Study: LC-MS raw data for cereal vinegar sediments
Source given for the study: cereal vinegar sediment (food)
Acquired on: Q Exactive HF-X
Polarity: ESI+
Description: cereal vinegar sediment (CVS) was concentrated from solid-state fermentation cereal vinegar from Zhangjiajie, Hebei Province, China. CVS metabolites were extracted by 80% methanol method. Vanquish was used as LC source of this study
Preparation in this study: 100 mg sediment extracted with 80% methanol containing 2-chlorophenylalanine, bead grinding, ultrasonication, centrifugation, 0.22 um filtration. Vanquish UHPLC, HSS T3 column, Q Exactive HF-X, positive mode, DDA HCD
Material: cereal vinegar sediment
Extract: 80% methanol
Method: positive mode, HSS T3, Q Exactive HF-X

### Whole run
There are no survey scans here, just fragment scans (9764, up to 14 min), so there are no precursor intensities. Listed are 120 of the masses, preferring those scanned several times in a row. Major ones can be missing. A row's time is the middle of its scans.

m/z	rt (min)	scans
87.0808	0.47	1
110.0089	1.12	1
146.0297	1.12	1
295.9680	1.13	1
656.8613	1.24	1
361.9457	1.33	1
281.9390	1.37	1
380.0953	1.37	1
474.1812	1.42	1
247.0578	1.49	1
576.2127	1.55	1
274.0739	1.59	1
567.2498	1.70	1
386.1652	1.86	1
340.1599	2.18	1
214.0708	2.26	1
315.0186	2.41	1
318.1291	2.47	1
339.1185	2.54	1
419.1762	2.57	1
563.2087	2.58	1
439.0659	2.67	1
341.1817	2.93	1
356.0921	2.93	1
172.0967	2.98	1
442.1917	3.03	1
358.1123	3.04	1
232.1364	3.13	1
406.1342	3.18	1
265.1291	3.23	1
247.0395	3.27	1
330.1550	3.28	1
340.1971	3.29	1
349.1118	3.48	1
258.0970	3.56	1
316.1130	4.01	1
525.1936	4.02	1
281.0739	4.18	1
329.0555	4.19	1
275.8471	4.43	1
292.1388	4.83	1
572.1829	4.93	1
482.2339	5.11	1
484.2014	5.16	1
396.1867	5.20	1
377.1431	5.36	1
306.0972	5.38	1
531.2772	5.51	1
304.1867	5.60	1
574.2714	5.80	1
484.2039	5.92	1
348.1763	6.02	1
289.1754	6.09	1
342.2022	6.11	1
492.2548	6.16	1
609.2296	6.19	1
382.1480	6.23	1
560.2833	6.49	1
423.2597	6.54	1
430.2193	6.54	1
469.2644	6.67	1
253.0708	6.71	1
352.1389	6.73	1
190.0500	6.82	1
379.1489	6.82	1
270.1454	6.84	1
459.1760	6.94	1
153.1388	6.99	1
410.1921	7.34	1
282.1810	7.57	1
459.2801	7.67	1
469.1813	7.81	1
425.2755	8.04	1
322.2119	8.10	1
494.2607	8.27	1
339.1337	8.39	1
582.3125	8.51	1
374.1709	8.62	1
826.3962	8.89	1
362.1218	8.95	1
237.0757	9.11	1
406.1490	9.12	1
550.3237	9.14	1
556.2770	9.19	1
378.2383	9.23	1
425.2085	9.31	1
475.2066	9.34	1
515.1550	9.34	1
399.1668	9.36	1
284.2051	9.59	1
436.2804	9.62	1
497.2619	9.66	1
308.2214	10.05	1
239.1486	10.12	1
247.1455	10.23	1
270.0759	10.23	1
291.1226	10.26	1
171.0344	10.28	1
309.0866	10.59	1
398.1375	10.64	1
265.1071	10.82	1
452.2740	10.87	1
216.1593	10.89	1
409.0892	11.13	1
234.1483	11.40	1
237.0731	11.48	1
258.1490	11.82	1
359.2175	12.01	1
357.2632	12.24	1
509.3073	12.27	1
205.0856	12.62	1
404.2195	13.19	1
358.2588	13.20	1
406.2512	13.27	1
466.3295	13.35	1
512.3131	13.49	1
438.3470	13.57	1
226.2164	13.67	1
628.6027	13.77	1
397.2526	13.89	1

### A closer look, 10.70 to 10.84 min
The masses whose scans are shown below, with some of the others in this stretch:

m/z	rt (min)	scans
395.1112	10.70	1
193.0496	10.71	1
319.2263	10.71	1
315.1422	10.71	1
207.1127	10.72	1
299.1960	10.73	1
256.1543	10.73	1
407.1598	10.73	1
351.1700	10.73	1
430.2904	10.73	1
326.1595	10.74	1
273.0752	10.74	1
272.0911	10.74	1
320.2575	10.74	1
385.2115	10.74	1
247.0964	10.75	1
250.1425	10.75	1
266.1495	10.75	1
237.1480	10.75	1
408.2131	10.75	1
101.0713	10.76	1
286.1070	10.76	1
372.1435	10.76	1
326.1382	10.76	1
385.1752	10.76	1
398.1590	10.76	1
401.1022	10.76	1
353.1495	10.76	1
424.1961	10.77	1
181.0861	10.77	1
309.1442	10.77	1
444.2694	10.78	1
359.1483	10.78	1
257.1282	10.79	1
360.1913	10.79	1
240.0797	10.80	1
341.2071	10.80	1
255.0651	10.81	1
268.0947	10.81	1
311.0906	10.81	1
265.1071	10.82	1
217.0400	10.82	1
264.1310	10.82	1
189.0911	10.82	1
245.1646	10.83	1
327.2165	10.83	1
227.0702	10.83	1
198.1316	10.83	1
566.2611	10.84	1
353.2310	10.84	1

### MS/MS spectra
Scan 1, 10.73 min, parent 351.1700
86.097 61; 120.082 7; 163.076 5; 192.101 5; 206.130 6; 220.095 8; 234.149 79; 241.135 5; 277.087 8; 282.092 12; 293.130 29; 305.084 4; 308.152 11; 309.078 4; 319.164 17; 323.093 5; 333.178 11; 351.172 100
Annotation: Tentative formulas, best first: C21H23N2O3+, score 0.57. The first would be C21H22N2O3 as [M+H]+. Assuming C21H23N2O3+: fragments: 293.130 C18H17N2O2+, 277.087 C18H13O3+, 241.135 C15H17N2O+, 163.076 C10H11O2+, 120.082 C8H10N+, 86.097 C5H12N+. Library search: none.

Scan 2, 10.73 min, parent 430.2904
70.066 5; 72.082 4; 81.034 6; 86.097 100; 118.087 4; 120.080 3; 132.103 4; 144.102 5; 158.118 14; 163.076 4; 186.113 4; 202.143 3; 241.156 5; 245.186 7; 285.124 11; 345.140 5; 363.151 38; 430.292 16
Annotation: Likely formula C21H39N3O6 ([M+H]+, ion C21H40N3O6+). Another ion of the same compound would help confirm this. Confidence 0.79.
Peak formulas, by exact mass: m/z 430.292 C21H40N3O6+ (precursor); m/z 241.156 C12H21N2O3+; m/z 186.113 C9H16NO3+; m/z 163.076 C10H11O2+; m/z 158.118 C8H16NO2+; m/z 144.102 C7H14NO2+; m/z 132.103 C6H14NO2+; m/z 86.097 C5H12N+; m/z 81.034 C5H5O+; m/z 70.066 C4H8N+

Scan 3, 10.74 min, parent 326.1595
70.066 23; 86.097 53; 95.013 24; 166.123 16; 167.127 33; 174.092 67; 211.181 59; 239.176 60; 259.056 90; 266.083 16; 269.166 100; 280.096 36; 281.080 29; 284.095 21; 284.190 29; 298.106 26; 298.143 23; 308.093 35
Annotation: Tentative composition C16H24NO6+. Another ion of the same compound would help confirm this. Some main peaks are unassigned, so the spectrum may be mixed.

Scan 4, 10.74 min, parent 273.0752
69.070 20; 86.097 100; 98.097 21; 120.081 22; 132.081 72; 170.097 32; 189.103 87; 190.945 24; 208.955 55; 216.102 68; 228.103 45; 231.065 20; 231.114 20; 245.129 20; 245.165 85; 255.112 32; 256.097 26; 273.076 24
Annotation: Losses from the precursor: C2H2O to 231.065. Small ions: 120.081 C8H10N+, 98.097 C6H12N+, 86.097 C5H12N+, 69.070 C5H9+. Commonly read as 120.081 (phenylalanine immonium), 86.097 (leucine or isoleucine immonium), though other structures fit. No confident formula. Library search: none.

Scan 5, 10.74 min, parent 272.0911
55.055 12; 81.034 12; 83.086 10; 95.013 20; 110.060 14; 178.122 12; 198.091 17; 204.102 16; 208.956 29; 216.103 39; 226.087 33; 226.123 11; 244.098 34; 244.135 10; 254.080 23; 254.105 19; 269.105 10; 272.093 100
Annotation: Tentative composition C15H14NO4+. Confidence 0.72.
Peak formulas, by exact mass: m/z 272.093 C15H14NO4+ (precursor); m/z 244.098 C14H14NO3+ (CO lost); m/z 226.087 C14H12NO2+ (CH2O2 lost); m/z 216.103 C13H14NO2+ (C2O2 lost); m/z 110.060 C6H8NO+; m/z 95.013 C5H3O2+; m/z 81.034 C5H5O+; m/z 55.055 C4H7+

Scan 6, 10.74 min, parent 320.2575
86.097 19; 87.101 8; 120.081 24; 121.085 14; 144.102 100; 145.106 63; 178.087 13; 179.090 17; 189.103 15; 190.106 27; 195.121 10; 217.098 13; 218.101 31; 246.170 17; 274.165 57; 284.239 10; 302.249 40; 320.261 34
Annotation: Likely formula C20H33NO2 ([M+H]+, ion C20H34NO2+). Some main peaks are unassigned, so the spectrum may be mixed.

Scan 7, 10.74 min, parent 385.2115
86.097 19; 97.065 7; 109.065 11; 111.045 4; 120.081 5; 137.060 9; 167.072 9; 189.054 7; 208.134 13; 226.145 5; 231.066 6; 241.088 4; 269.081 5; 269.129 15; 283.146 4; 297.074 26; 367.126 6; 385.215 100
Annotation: Small ions: 167.072 C9H11O3+, 137.060 C8H9O2+, 120.081 C8H10N+, 111.045 C6H7O2+, 109.065 C7H9O+, 97.065 C6H9O+, 86.097 C5H12N+. Commonly read as 120.081 (phenylalanine immonium), 86.097 (leucine or isoleucine immonium), though other structures fit. No confident formula. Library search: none.

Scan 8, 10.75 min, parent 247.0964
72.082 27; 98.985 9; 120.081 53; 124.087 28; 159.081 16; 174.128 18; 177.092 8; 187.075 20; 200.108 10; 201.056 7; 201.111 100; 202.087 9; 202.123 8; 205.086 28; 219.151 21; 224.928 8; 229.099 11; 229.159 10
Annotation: Losses from the precursor: C2H2O to 205.086, C2H4O2 to 187.075. Small ions: 124.087 C6H10N3+, 72.082 C4H10N+. No confident formula. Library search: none.

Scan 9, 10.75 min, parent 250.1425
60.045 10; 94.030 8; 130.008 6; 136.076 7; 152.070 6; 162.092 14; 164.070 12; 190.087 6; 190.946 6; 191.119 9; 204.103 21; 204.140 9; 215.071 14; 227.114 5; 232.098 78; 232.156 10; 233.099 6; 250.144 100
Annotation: Tentative composition C14H20NO3+. This scan alone may not settle the call.

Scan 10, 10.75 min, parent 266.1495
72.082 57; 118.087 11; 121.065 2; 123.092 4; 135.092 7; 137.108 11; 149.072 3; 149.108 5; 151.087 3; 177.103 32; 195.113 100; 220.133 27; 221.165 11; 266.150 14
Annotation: Losses from the precursor: C5H7NO3 to 137.108. Tentative formulas, best first: C13H20N3O3+, score 0.56. Assuming C13H20N3O3+: assigned product ions: 195.113 C10H15N2O2+, 177.103 C10H13N2O+, 149.108 C9H13N2+, 137.108 C8H13N2+, 135.092 C8H11N2+, 118.087 C5H12NO2+, 72.082 C4H10N+. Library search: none.

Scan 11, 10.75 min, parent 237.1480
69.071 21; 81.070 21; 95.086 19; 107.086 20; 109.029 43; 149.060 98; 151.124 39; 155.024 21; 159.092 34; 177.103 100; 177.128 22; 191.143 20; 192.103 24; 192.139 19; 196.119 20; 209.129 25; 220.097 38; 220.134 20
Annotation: Losses from the precursor: CH2O2 to 191.143, C2H4O2 to 177.128. Small ions: 109.029 C6H5O2+, 107.086 C8H11+, 95.086 C7H11+, 81.070 C6H9+, 69.071 C5H9+. No confident formula. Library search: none.

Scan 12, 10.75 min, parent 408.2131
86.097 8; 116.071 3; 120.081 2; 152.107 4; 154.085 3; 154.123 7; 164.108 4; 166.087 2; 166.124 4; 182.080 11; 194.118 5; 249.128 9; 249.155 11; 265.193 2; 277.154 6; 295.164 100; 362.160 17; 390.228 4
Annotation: Small ions: 154.123 C9H16NO+, 86.097 C5H12N+. No confident formula. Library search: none.

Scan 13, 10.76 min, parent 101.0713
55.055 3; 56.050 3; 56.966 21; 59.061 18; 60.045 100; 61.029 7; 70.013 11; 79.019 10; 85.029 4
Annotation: Tentative composition C4H9N2O+. Confidence 0.88.
Peak formulas, by exact mass: m/z 60.045 C2H6NO+ (C2H3N lost); m/z 59.061 C2H7N2+ (C2H2O lost)

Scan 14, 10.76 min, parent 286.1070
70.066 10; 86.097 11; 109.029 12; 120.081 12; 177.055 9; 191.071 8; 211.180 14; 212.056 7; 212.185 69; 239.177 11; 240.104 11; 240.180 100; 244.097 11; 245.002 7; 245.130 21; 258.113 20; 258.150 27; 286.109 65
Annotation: Tentative composition C16H16NO4+. Another ion of the same compound would help confirm this. Some main peaks are unassigned, so the spectrum may be mixed.

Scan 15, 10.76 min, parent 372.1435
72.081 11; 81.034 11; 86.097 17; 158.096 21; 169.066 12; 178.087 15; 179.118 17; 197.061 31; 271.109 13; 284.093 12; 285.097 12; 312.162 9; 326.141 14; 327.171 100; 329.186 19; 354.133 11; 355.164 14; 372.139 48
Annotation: Losses from the precursor: CH2O2 to 326.141, C8H13NO5 to 169.066. Small ions: 86.097 C5H12N+, 81.034 C5H5O+, 72.081 C4H10N+. Commonly read as 86.097 (leucine or isoleucine immonium), though other structures fit. No confident formula. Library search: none.

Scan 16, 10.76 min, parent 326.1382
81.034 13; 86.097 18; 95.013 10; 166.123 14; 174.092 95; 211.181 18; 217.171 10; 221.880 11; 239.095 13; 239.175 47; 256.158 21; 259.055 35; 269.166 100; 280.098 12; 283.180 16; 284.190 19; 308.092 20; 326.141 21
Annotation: Tentative composition C19H20NO4+. Some main peaks are unassigned, so the spectrum may be mixed.

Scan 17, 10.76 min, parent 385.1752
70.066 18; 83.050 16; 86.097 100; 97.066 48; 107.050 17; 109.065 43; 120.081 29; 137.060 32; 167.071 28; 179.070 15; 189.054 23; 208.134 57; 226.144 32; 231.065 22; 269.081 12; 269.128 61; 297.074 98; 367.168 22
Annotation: Tentative composition C21H25N2O5+. Confidence 0.69.
Peak formulas, by exact mass: m/z 269.081 C16H13O4+; m/z 231.065 C13H11O4+; m/z 226.144 C12H20NO3+; m/z 208.134 C12H18NO2+; m/z 179.070 C10H11O3+; m/z 167.071 C9H11O3+; m/z 137.060 C8H9O2+; m/z 120.081 C8H10N+; m/z 109.065 C7H9O+; m/z 107.050 C7H7O+; m/z 97.066 C6H9O+; m/z 86.097 C5H12N+; m/z 83.050 C5H7O+; m/z 70.066 C4H8N+

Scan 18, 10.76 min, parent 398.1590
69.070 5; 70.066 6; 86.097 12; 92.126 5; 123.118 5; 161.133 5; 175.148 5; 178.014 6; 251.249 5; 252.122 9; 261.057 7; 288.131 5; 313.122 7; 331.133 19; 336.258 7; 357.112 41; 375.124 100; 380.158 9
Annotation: Small ions: 161.133 C12H17+, 86.097 C5H12N+, 70.066 C4H8N+. No confident formula. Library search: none.

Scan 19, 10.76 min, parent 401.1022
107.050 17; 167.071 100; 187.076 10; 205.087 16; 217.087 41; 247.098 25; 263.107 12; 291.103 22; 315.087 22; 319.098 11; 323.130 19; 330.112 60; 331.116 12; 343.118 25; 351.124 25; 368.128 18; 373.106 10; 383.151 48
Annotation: Reads as calcium adduct ion (CaC18H21N2O6+). Confidence 0.60.

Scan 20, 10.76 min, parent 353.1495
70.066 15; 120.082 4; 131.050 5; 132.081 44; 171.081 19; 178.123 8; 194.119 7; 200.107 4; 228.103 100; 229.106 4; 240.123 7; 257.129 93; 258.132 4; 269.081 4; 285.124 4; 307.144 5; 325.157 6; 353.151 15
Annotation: Likely formula C20H20N2O4 ([M+H]+, ion C20H21N2O4+). Confidence 0.95. Likely class: Carboxylic acids and derivatives.
Peak formulas, by exact mass: m/z 353.151 C20H21N2O4+ (precursor); m/z 325.157 C19H21N2O3+ (CO lost); m/z 285.124 C16H17N2O3+ (C4H4O lost); m/z 257.129 C15H17N2O2+ (C5H4O2 lost); m/z 228.103 C14H14NO2+; m/z 194.119 C11H16NO2+; m/z 178.123 C11H16NO+; m/z 171.081 C12H11O+; m/z 132.081 C9H10N+; m/z 131.050 C9H7O+; m/z 120.082 C8H10N+; m/z 70.066 C4H8N+

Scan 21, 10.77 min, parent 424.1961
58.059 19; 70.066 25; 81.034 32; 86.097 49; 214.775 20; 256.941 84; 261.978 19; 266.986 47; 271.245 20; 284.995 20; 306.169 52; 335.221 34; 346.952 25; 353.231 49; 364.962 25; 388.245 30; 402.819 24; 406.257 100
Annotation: Small ions: 86.097 C5H12N+, 81.034 C5H5O+. Commonly read as 86.097 (leucine or isoleucine immonium), though other structures fit. No confident formula. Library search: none.

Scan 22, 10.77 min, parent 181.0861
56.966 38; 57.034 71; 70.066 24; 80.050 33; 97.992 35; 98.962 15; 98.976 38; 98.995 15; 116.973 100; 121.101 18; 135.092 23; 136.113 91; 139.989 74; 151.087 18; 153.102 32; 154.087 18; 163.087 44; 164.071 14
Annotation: Small ions: 151.087 C8H11N2O+, 135.092 C8H11N2+, 121.101 C9H13+, 70.066 C4H8N+. Commonly read as 70.066 (proline immonium), though other structures fit. No confident formula. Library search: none.

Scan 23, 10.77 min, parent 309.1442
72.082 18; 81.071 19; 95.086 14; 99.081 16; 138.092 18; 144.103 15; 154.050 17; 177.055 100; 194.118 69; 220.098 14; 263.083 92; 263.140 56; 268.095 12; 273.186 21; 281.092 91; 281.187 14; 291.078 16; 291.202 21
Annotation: Likely formula C15H20N2O5 ([M+H]+, ion C15H21N2O5+). Confidence 0.72.
Peak formulas, by exact mass: m/z 263.140 C14H19N2O3+ (CH2O2 lost); m/z 220.098 C12H14NO3+ (C3H7NO2 lost); m/z 194.118 C11H16NO2+; m/z 177.055 C10H9O3+; m/z 154.050 C7H8NO3+; m/z 144.103 C7H14NO2+; m/z 138.092 C8H12NO+; m/z 99.081 C6H11O+; m/z 95.086 C7H11+; m/z 81.071 C6H9+; m/z 72.082 C4H10N+

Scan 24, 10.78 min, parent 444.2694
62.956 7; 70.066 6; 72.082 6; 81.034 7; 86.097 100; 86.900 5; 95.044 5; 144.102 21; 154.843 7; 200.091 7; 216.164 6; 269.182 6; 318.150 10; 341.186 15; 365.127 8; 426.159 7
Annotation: Small ions: 86.097 C5H12N+, 81.034 C5H5O+, 72.082 C4H10N+. Commonly read as 86.097 (leucine or isoleucine immonium), though other structures fit. No confident formula. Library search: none.

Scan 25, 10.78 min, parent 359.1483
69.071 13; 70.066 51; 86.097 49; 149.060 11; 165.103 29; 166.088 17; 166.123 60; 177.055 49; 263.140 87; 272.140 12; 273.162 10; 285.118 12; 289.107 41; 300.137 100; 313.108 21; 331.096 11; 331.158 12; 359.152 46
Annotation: Losses from the precursor: C2H6O to 313.108. Small ions: 166.123 C10H16NO+, 166.088 C9H12NO2+, 165.103 C9H13N2O+, 86.097 C5H12N+, 70.066 C4H8N+, 69.071 C5H9+. Commonly read as 86.097 (leucine or isoleucine immonium), 70.066 (proline immonium), though other structures fit. No confident formula. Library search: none.

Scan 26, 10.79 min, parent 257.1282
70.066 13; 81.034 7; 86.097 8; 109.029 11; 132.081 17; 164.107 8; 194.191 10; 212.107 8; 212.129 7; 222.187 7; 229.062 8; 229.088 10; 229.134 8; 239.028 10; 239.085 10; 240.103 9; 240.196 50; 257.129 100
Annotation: Tentative composition C15H17N2O2+.

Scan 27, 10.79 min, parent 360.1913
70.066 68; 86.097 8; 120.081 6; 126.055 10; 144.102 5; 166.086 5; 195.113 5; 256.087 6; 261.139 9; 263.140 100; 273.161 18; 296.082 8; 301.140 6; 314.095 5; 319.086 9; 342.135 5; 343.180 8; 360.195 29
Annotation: [M+H]+ of C19H25N3O4; a weak lead is Pro-Pro-Phe, O=C(O)C(Cc1ccccc1)NC(=O)C1CCCN1C(=O)C1CCCN1 or something close to it. Confidence 0.52. Likely class: Polypeptides.
Peak formulas, by exact mass: m/z 360.195 C19H26N3O4+ (precursor); m/z 273.161 C16H21N2O2+ (C3H5NO2 lost); m/z 263.140 C14H19N2O3+ (C5H7NO lost); m/z 261.139 C18H17N2+; m/z 195.113 C10H15N2O2+; m/z 166.086 C9H12NO2+; m/z 144.102 C7H14NO2+; m/z 126.055 C6H8NO2+; m/z 120.081 C8H10N+; m/z 86.097 C5H12N+; m/z 70.066 C4H8N+
Chance of each structure for C19H25N3O4 [M+H]+: Pro-Pro-Phe, O=C(O)C(Cc1ccccc1)NC(=O)C1CCCN1C(=O)C1CCCN1: 33%; none of these: 67%

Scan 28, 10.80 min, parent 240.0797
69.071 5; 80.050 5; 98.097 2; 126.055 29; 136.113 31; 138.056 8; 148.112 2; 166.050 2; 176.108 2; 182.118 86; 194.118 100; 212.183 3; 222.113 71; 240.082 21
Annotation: Small ions: 138.056 C7H8NO2+, 136.113 C9H14N+, 126.055 C6H8NO2+, 69.071 C5H9+. No confident formula. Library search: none.

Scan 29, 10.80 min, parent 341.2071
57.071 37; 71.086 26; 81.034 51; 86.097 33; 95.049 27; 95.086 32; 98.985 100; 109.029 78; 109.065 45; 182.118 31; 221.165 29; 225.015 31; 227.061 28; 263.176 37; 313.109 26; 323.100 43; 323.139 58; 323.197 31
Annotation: Losses from the precursor: H2O to 323.197. Small ions: 109.065 C7H9O+, 109.029 C6H5O2+, 95.086 C7H11+, 95.049 C6H7O+, 86.097 C5H12N+, 81.034 C5H5O+, 71.086 C5H11+, 57.071 C4H9+. Commonly read as 86.097 (leucine or isoleucine immonium), though other structures fit. No confident formula. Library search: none.

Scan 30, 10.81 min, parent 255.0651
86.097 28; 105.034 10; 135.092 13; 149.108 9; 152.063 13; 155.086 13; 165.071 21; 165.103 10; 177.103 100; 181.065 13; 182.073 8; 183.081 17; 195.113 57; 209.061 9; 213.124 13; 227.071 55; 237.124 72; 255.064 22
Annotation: Losses from the precursor: CO to 227.071, C2H2O3 to 181.065. Small ions: 155.086 C12H11+, 135.092 C8H11N2+, 86.097 C5H12N+. Commonly read as 86.097 (leucine or isoleucine immonium), though other structures fit. No confident formula. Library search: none.

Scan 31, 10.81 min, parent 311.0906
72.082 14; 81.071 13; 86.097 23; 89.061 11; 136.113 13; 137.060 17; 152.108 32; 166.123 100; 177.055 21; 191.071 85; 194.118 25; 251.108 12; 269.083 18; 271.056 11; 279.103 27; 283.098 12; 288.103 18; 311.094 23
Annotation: Losses from the precursor: CO to 283.098, C2H2O to 269.083. Small ions: 166.123 C10H16NO+, 152.108 C9H14NO+, 136.113 C9H14N+, 89.061 C4H9O2+, 86.097 C5H12N+, 72.082 C4H10N+. Commonly read as 86.097 (leucine or isoleucine immonium), though other structures fit. No confident formula. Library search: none.

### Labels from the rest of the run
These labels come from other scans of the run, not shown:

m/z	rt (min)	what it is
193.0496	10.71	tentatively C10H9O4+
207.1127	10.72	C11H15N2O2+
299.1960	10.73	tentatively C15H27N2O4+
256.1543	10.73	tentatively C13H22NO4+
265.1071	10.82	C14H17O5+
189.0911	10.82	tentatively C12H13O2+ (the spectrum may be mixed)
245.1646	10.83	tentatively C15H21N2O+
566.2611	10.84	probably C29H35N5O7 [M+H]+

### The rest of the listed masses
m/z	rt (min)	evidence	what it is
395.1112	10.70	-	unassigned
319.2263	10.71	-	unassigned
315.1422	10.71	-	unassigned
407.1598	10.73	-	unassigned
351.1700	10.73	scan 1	unassigned
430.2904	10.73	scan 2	probably C21H39N3O6 [M+H]+
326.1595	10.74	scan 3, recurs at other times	tentatively C16H24NO6+ (the spectrum may be mixed) (perhaps background, or a peak's tail)
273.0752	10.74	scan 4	unassigned
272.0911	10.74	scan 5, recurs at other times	tentatively C15H14NO4+ (perhaps background, or a peak's tail)
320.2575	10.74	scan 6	probably C20H33NO2 [M+H]+ (the spectrum may be mixed)
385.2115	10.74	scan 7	unassigned
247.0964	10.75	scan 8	unassigned
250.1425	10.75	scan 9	tentatively C14H20NO3+
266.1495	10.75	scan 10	unassigned
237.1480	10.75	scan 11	unassigned
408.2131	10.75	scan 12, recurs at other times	unassigned (perhaps background, or a peak's tail)
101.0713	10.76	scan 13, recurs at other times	tentatively C4H9N2O+ (perhaps background, or a peak's tail)
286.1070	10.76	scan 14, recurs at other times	tentatively C16H16NO4+ (the spectrum may be mixed) (perhaps background, or a peak's tail)
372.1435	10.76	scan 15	unassigned
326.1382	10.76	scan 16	tentatively C19H20NO4+ (the spectrum may be mixed)
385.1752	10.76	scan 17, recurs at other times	tentatively C21H25N2O5+ (perhaps background, or a peak's tail)
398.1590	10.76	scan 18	unassigned
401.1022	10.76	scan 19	probably a calcium adduct ion
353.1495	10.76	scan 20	probably C20H20N2O4 [M+H]+
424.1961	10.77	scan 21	unassigned
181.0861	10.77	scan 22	unassigned
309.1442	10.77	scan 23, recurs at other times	probably C15H20N2O5 [M+H]+ (perhaps background, or a peak's tail)
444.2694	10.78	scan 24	unassigned
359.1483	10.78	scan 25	unassigned
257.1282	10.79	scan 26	tentatively C15H17N2O2+
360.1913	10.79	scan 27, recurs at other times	tentatively Pro-Pro-Phe or an isomer, C19H25N3O4 [M+H]+ (perhaps background, or a peak's tail)
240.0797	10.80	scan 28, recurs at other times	unassigned (perhaps background, or a peak's tail)
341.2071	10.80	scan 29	unassigned
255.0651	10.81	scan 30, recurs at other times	unassigned (perhaps background, or a peak's tail)
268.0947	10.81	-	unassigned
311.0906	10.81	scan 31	unassigned
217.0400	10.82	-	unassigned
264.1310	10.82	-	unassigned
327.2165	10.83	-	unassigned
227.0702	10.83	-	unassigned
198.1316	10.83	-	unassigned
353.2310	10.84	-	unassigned